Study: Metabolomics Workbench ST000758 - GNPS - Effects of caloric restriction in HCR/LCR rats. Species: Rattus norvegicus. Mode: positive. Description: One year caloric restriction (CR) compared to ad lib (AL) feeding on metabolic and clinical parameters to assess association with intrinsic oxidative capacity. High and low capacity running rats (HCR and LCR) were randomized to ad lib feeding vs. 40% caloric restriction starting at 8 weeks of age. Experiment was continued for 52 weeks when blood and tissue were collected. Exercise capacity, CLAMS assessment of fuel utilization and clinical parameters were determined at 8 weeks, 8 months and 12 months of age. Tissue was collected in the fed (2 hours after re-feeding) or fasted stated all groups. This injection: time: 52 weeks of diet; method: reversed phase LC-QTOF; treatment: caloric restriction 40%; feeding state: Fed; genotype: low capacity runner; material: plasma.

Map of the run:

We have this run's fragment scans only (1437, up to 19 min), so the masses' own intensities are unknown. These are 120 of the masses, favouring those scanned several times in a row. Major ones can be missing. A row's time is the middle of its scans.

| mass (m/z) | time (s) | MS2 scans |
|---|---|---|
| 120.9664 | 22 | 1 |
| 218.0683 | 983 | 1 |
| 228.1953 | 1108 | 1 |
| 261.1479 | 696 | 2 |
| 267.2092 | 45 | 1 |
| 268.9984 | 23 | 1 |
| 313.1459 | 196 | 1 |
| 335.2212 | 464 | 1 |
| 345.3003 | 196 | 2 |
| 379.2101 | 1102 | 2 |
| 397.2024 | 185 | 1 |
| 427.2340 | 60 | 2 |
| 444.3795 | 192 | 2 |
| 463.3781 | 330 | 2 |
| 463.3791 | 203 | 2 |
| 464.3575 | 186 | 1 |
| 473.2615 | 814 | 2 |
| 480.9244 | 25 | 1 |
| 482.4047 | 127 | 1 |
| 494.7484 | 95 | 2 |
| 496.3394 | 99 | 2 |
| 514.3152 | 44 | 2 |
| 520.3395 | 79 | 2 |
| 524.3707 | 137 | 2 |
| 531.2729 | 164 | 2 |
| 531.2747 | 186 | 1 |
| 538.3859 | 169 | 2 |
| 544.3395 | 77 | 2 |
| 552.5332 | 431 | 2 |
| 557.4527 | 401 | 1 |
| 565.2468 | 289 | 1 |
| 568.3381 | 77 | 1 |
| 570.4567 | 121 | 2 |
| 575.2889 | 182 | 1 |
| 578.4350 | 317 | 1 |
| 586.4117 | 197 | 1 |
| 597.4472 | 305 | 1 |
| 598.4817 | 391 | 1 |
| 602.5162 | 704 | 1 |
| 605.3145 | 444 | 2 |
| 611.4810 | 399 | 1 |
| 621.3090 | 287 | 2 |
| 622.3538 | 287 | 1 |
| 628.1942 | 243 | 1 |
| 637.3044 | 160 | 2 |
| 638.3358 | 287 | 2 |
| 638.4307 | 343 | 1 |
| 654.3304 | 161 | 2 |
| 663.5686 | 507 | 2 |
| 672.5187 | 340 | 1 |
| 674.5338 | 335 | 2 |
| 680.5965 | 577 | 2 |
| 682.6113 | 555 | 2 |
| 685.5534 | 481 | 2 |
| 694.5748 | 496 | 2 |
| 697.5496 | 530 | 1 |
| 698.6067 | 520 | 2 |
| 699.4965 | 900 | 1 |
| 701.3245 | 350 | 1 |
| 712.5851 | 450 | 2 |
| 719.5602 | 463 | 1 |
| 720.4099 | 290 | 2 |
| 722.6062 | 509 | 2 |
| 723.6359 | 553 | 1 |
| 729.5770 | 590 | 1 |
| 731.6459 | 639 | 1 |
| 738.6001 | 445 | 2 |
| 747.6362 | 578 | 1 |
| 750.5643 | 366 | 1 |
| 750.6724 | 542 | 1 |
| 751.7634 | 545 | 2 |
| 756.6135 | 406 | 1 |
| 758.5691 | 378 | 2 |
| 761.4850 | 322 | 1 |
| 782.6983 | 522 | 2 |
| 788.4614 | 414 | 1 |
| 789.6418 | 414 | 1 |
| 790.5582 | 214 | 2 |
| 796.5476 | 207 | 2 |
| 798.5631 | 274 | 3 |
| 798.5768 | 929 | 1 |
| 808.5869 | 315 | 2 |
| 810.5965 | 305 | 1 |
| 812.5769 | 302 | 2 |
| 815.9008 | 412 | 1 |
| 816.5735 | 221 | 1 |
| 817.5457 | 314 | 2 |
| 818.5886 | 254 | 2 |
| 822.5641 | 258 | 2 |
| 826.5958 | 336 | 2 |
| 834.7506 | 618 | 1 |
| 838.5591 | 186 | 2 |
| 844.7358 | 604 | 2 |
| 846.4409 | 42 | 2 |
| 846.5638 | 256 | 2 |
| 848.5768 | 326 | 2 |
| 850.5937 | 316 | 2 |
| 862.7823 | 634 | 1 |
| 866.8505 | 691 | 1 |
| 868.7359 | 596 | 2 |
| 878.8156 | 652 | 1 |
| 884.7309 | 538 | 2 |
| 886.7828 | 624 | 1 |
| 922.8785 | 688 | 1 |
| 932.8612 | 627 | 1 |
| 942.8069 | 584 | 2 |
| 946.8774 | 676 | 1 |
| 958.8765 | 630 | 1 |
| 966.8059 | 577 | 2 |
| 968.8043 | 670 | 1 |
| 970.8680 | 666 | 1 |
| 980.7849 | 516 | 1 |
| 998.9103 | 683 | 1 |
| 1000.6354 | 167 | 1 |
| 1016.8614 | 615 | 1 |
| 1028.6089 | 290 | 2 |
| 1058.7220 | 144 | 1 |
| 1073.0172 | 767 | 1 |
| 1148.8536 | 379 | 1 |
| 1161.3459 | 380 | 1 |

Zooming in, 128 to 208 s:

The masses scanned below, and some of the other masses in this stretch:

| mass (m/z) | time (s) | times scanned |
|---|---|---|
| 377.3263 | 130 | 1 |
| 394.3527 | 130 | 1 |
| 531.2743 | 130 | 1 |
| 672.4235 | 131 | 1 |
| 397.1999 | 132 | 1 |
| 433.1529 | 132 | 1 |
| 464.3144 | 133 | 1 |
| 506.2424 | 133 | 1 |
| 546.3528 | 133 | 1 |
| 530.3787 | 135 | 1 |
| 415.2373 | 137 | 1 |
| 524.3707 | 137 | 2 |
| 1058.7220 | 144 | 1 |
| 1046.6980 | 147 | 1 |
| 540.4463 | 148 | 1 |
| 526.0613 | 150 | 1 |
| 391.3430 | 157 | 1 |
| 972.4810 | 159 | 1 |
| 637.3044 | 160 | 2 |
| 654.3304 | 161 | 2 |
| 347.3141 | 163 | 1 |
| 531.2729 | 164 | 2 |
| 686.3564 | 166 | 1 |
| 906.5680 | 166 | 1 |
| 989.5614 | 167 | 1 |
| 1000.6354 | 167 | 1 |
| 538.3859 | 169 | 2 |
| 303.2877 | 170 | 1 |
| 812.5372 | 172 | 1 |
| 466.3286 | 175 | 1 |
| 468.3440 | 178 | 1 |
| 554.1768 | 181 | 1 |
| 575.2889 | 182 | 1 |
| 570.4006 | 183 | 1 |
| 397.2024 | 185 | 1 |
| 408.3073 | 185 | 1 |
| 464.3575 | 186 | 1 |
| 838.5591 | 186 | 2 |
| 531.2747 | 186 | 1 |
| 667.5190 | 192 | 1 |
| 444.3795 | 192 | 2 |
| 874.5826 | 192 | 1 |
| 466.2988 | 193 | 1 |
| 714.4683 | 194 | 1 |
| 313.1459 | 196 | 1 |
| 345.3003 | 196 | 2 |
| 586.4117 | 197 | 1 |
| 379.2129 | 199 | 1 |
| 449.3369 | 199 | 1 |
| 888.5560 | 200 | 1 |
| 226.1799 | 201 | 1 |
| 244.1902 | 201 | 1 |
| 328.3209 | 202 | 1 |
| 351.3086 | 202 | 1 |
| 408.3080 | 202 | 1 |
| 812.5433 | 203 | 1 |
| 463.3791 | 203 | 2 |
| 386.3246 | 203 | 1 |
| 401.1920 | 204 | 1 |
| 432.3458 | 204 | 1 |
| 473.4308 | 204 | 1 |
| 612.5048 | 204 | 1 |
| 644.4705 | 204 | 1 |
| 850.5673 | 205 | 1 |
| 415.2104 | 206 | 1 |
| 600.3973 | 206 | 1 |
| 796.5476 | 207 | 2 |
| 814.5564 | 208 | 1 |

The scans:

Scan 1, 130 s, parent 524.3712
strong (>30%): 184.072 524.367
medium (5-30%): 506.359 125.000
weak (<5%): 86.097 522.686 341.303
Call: C26H54NO7P, seen as [M+H]+: LPC 18:0. Belongs to lysophosphatidylcholine.
Assigned peaks: m/z 86.097 C5H12N+ | m/z 125.000 C2H6O4P+ | m/z 184.072 C5H15NO4P+ | m/z 341.303 C21H41O3+ | m/z 506.359 C26H53NO6P+ (loss of H2O) | m/z 524.367 C26H55NO7P+ precursor

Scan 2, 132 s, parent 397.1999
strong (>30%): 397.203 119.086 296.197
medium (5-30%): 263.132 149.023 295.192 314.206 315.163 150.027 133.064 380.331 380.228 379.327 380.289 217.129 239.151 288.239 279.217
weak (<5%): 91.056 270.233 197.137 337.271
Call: The ion is C24H29O5+. This scan alone may not settle the call.

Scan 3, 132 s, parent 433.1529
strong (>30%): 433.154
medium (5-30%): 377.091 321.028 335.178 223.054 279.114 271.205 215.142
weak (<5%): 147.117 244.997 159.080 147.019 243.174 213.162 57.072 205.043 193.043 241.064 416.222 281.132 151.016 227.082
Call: Tentative formulas, best first: C24H27NaO4P+, score 0.09. Precursor loses C4H8 to 377.091, H3PO4 to 335.178. Low-mass fragments fit 147.117 C11H15+.

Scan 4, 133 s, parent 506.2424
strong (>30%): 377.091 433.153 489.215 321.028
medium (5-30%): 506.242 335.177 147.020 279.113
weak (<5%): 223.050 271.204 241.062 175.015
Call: Likely formula C23H38O7P2 ([M+NH4]+, ion C23H42NO7P2+).
Chance of each structure for C23H38O7P2 [M+NH4]+: CC(C)(C)c1cc(C(C)(C)C)c(OP2OCC3(CO2)COP(=O)(O)OC3)c(C(C)(C)C)c1 (in silico) (18%) | other (82%)
Assigned peaks: m/z 147.020 C5H8O3P+ | m/z 321.028 C11H15O7P2+ | m/z 377.091 C15H23O7P2+ | m/z 433.153 C19H31O7P2+ (loss of C4H11N) | m/z 489.215 C23H39O7P2+ (loss of NH3) | m/z 506.242 C23H42NO7P2+ precursor

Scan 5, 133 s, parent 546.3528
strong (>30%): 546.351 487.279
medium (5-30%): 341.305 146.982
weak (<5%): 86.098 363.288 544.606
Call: Appears at about the same time as scan 1, and together they fit one molecule, C26H54NO7P, as [M+H]+ there and [M+Na]+ here. Likely the lipid LPC 18:0 (C26H54NO7P, [M+Na]+).
Assigned peaks: m/z 146.982 C2H5NaO4P+ | m/z 341.305 C21H41O3+ | m/z 487.279 C23H45NaO7P+ (loss of C3H9N) | m/z 546.351 C26H54NNaO7P+ precursor

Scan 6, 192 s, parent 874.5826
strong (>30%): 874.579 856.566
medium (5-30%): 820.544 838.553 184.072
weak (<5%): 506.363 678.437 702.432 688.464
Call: Best ion formula, uncertain: C46H85NO12P+.
Chance of each structure for C46H84NO12P [M+H]+: CCC=CCC(O)C=CC1OC(O)CC(O)C1CC=CCCCC(=O)OC(COC(=O)CCCCCCCCCCCCCCCCC)COP(=O)([O-])OCC[N+](C)(C)C (22%) | CCCCCCCCCCCCCCCCCC(=O)OCC(COP(=O)([O-])OCC[N+](C)(C)C)OC(=O)CCCC=CCC1C2CC(OO2)C1C=CC(CCCCC)OO (10%) | CCCCCCC=CCCCCCCCCCC(=O)OC(COC(=O)CCCCC(=O)CC1C(O)CC(O)C1C=CC(O)CCCCC)COP(=O)([O-])OCC[N+](C)(C)C (7%) | CCCCCCC=CCCCCCCCCCC(=O)OC(COC(=O)CCCC=CCC1C(O)CC(O)OC1C=CC(O)CCCCC)COP(=O)([O-])OCC[N+](C)(C)C (3%) | other (58%)
Assigned peaks: m/z 184.072 C5H15NO4P+ | m/z 506.363 C26H53NO6P+ | m/z 820.544 C46H79NO9P+ (loss of 3 H2O) | m/z 856.566 C46H83NO11P+ (loss of H2O) | m/z 874.579 C46H85NO12P+ precursor

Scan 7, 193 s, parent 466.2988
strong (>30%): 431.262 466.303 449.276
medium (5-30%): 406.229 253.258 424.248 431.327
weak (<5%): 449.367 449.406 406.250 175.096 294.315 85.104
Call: Tentative formulas, best first: C22H44NO9+, score 0.71. If right, neutral C22H40O9, [M+NH4]+. If C22H44NO9+: assigned product ions: 449.276 C22H41O9+, 431.262 C22H39O8+. Precursor loses H2O + NH3 to 431.262.

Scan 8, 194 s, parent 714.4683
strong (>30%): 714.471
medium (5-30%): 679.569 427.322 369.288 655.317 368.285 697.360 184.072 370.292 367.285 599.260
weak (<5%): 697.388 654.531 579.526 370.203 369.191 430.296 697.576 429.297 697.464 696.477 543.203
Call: Best ion formula, uncertain: C38H69NO9P+.

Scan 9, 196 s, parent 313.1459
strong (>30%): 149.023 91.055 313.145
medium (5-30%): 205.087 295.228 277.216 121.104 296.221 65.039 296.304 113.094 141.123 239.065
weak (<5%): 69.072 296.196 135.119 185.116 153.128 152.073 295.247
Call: Tentative formulas, best first: C16H25O4S+, score 0.15. Low-mass fragments fit 91.055 C7H7+, 65.039 C5H5+.

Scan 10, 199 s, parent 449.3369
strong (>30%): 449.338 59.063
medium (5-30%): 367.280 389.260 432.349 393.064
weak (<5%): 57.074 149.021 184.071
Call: The ion is C26H45N2O4+. Another ion of the same compound would help confirm this.

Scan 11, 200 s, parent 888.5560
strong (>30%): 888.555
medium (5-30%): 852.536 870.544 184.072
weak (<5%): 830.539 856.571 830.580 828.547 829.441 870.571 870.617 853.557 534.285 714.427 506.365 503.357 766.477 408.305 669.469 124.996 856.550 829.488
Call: Precursor loses H2O to 870.544, 2 H2O to 852.536.

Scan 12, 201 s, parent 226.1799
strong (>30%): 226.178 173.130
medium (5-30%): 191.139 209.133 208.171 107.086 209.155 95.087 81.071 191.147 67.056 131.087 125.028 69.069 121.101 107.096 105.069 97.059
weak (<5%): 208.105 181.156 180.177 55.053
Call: Likely formula C13H23NO2 ([M+H]+, ion C13H24NO2+).

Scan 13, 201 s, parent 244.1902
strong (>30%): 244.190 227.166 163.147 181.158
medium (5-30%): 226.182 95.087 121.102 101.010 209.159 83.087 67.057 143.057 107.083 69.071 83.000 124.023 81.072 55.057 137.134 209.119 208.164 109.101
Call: The ion is C13H26NO3+. This scan alone may not settle the call.

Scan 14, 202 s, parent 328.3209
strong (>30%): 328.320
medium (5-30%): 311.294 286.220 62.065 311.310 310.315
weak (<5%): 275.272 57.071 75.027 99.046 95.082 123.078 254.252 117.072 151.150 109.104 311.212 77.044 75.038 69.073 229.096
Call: The ion is C20H42NO2+.

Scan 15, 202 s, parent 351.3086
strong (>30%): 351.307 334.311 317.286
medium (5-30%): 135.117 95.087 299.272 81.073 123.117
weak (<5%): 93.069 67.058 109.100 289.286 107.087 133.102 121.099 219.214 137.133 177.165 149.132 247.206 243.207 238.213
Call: Low-mass fragments fit 149.132 C11H17+, 137.133 C10H17+, 135.117 C10H15+, 133.102 C10H13+, 123.117 C9H15+, 93.069 C7H9+.

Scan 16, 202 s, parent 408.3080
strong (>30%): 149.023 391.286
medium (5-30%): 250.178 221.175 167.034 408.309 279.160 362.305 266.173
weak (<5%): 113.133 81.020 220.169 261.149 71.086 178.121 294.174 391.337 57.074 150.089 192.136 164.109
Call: Likely formula C24H38O4 ([M+NH4]+, ion C24H42NO4+). Likely class: Benzene and substituted derivatives.
Assigned peaks: m/z 113.133 C8H17+ | m/z 149.023 C8H5O3+ | m/z 167.034 C8H7O4+ | m/z 221.175 C11H25O4+ | m/z 266.173 C15H24NO3+ | m/z 279.160 C16H23O4+ | m/z 362.305 C23H40NO2+ (loss of CH2O2) | m/z 391.286 C24H39O4+ (loss of NH3) | m/z 408.309 C24H42NO4+ precursor

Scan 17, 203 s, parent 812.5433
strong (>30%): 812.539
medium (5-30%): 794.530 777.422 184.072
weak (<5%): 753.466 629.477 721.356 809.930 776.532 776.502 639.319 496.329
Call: Likely the lipid PC 36:5;O2 (C44H78NO10P, [M+H]+).
Assigned peaks: m/z 184.072 C5H15NO4P+ | m/z 753.466 C41H70O10P+ (loss of C3H9N) | m/z 794.530 C44H77NO9P+ (loss of H2O) | m/z 812.539 C44H79NO10P+ precursor

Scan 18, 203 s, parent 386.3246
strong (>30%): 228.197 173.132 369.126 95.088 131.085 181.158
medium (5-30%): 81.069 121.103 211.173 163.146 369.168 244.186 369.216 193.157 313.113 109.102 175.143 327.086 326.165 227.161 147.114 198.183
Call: Best ion formula, uncertain: C22H44NO4+.

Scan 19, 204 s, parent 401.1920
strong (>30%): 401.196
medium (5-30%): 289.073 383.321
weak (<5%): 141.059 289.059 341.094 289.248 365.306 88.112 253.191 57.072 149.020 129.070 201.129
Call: Likely formula C21H30O6 ([M+Na]+, ion C21H30NaO6+).

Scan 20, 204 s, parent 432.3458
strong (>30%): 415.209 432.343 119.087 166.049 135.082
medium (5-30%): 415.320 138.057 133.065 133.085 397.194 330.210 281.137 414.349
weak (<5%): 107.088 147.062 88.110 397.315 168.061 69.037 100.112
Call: Precursor loses NH3 to 415.320. Low-mass fragments fit 135.082 C9H11O+.

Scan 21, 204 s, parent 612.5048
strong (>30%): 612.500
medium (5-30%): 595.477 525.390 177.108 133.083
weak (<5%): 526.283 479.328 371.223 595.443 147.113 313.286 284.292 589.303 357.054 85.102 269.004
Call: Likely formula C32H66O9 ([M+NH4]+, ion C32H70NO9+).

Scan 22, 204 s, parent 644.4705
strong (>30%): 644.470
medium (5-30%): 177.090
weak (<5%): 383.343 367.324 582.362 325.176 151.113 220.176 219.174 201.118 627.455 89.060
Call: The ion is C35H66NO9+. This scan alone may not settle the call.
Assigned peaks: m/z 177.090 C11H13O2+ | m/z 219.174 C15H23O+ | m/z 644.470 C35H66NO9+ precursor

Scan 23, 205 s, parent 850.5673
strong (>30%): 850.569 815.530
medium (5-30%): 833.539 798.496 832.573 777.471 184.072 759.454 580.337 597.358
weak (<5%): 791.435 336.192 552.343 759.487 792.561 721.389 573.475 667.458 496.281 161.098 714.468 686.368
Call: Best ion formula, uncertain: C48H76N5O8+.
Assigned peaks: m/z 184.072 C7H10N3O3+ | m/z 815.530 C48H71N4O7+ (loss of H2O + NH3) | m/z 833.539 C48H73N4O8+ (loss of NH3) | m/z 850.569 C48H76N5O8+ precursor

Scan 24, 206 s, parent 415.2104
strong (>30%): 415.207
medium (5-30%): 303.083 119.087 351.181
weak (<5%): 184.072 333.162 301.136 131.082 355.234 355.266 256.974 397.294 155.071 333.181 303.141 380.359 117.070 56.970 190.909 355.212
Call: Low-mass fragments fit 155.071 C8H11O3+, 119.087 C9H11+, 117.070 C9H9+.

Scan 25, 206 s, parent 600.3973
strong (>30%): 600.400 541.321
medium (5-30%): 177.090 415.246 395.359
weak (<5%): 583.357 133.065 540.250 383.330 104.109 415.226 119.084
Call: The ion is C30H60NNaO7P+.

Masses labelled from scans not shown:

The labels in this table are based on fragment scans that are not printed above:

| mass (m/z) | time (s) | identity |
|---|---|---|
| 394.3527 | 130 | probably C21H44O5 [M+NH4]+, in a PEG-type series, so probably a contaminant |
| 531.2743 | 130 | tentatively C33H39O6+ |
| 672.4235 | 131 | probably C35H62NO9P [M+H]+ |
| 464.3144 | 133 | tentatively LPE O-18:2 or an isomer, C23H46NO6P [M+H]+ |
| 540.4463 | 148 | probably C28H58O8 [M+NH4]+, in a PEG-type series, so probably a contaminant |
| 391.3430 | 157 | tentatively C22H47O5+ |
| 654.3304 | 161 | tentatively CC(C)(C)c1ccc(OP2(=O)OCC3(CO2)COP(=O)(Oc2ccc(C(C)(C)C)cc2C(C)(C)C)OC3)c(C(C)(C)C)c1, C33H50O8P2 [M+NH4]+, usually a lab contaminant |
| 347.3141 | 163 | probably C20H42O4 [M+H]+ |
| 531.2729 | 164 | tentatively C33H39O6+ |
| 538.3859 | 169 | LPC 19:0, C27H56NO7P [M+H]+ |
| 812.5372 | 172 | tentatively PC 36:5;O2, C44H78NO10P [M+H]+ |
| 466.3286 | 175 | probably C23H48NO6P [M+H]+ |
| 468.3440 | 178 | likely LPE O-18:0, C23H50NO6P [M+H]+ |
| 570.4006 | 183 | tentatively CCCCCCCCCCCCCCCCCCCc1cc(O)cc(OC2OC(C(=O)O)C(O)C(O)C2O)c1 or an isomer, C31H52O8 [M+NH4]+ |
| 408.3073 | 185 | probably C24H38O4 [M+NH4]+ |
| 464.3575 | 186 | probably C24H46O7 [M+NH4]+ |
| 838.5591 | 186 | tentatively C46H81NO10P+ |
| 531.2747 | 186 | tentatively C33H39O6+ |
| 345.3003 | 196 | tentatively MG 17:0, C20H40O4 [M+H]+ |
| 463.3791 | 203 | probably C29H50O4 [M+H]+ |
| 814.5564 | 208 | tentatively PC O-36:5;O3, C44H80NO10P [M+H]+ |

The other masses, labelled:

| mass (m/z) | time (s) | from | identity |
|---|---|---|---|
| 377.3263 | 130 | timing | probably [M+H]+ of the molecule that gives 394.3527 (C21H44O5), in a PEG-type series, so probably a contaminant |
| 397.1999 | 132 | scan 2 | probably C24H29O5+ |
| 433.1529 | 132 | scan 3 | no label |
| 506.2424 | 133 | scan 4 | probably C23H38O7P2 [M+NH4]+ |
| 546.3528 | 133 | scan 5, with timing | probably [M+Na]+ of the molecule that gives 524.3707 (putatively LPC 18:0) |
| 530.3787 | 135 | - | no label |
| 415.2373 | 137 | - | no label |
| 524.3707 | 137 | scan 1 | putatively LPC 18:0, C26H54NO7P [M+H]+ |
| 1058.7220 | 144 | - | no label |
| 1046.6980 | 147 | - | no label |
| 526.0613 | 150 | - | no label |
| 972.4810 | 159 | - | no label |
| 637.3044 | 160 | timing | probably [M+H]+ of the molecule that gives 654.3304 (C33H50O8P2), usually a lab contaminant |
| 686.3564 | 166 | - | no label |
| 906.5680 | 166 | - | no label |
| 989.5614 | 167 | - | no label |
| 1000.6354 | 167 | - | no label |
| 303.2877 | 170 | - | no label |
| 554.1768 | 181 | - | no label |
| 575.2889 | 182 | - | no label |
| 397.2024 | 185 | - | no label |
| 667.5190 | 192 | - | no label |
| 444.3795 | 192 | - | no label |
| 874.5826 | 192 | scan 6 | tentatively C46H85NO12P+ |
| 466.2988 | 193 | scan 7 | no label |
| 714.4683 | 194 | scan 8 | tentatively C38H69NO9P+ |
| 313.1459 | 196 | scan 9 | no label |
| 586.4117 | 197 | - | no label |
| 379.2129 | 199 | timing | probably [M+H]+ of the molecule that gives 401.1920 (C21H30O6) |
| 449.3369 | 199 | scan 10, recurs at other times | probably C26H45N2O4+ (perhaps background, or a peak's tail) |
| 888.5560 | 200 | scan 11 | no label |
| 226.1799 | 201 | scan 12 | probably C13H23NO2 [M+H]+ |
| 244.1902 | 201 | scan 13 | probably C13H26NO3+ |
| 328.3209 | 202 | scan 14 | probably C20H42NO2+ |
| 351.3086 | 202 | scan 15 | no label |
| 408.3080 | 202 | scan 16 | probably C24H38O4 [M+NH4]+ |
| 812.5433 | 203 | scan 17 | likely PC 36:5;O2, C44H78NO10P [M+H]+ |
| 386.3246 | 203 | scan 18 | tentatively C22H44NO4+ |
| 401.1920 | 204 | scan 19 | probably C21H30O6 [M+Na]+ |
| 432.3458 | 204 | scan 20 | no label |
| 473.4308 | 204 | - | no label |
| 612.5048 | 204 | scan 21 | probably C32H66O9 [M+NH4]+ |
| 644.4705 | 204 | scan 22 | probably C35H66NO9+ |
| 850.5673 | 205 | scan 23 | tentatively C48H76N5O8+ |
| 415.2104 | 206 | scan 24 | no label |
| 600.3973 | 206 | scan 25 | probably C30H60NNaO7P+ |
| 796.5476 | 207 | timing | probably [M+H-H2O]+ of the molecule that gives 814.5564 (tentatively PC O-36:5;O3) |

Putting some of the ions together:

- At 130 s, 2 masses probably come from one molecule, C21H44O5, in a PEG-type series, so probably a contaminant: 394.3527 [M+NH4]+ and 377.3263 [M+H]+.
- At 137 s, 2 masses probably come from one molecule, putatively LPC 18:0 (C26H54NO7P): 524.3707 [M+H]+ and 546.3528 [M+Na]+.
- At 161 s, 2 masses probably come from one molecule, tentatively CC(C)(C)c1ccc(OP2(=O)OCC3(CO2)COP(=O)(Oc2ccc(C(C)(C)C)cc2C(C)(C)C)OC3)c(C(C)(C)C)c1 (C33H50O8P2), usually a lab contaminant: 654.3304 [M+NH4]+ and 637.3044 [M+H]+.
- At 204 s, 2 masses probably come from one molecule, C21H30O6: 401.1920 [M+Na]+ and 379.2129 [M+H]+.
- At 208 s, 2 masses probably come from one molecule, tentatively PC O-36:5;O3 (C44H80NO10P): 814.5564 [M+H]+ and 796.5476 [M+H-H2O]+.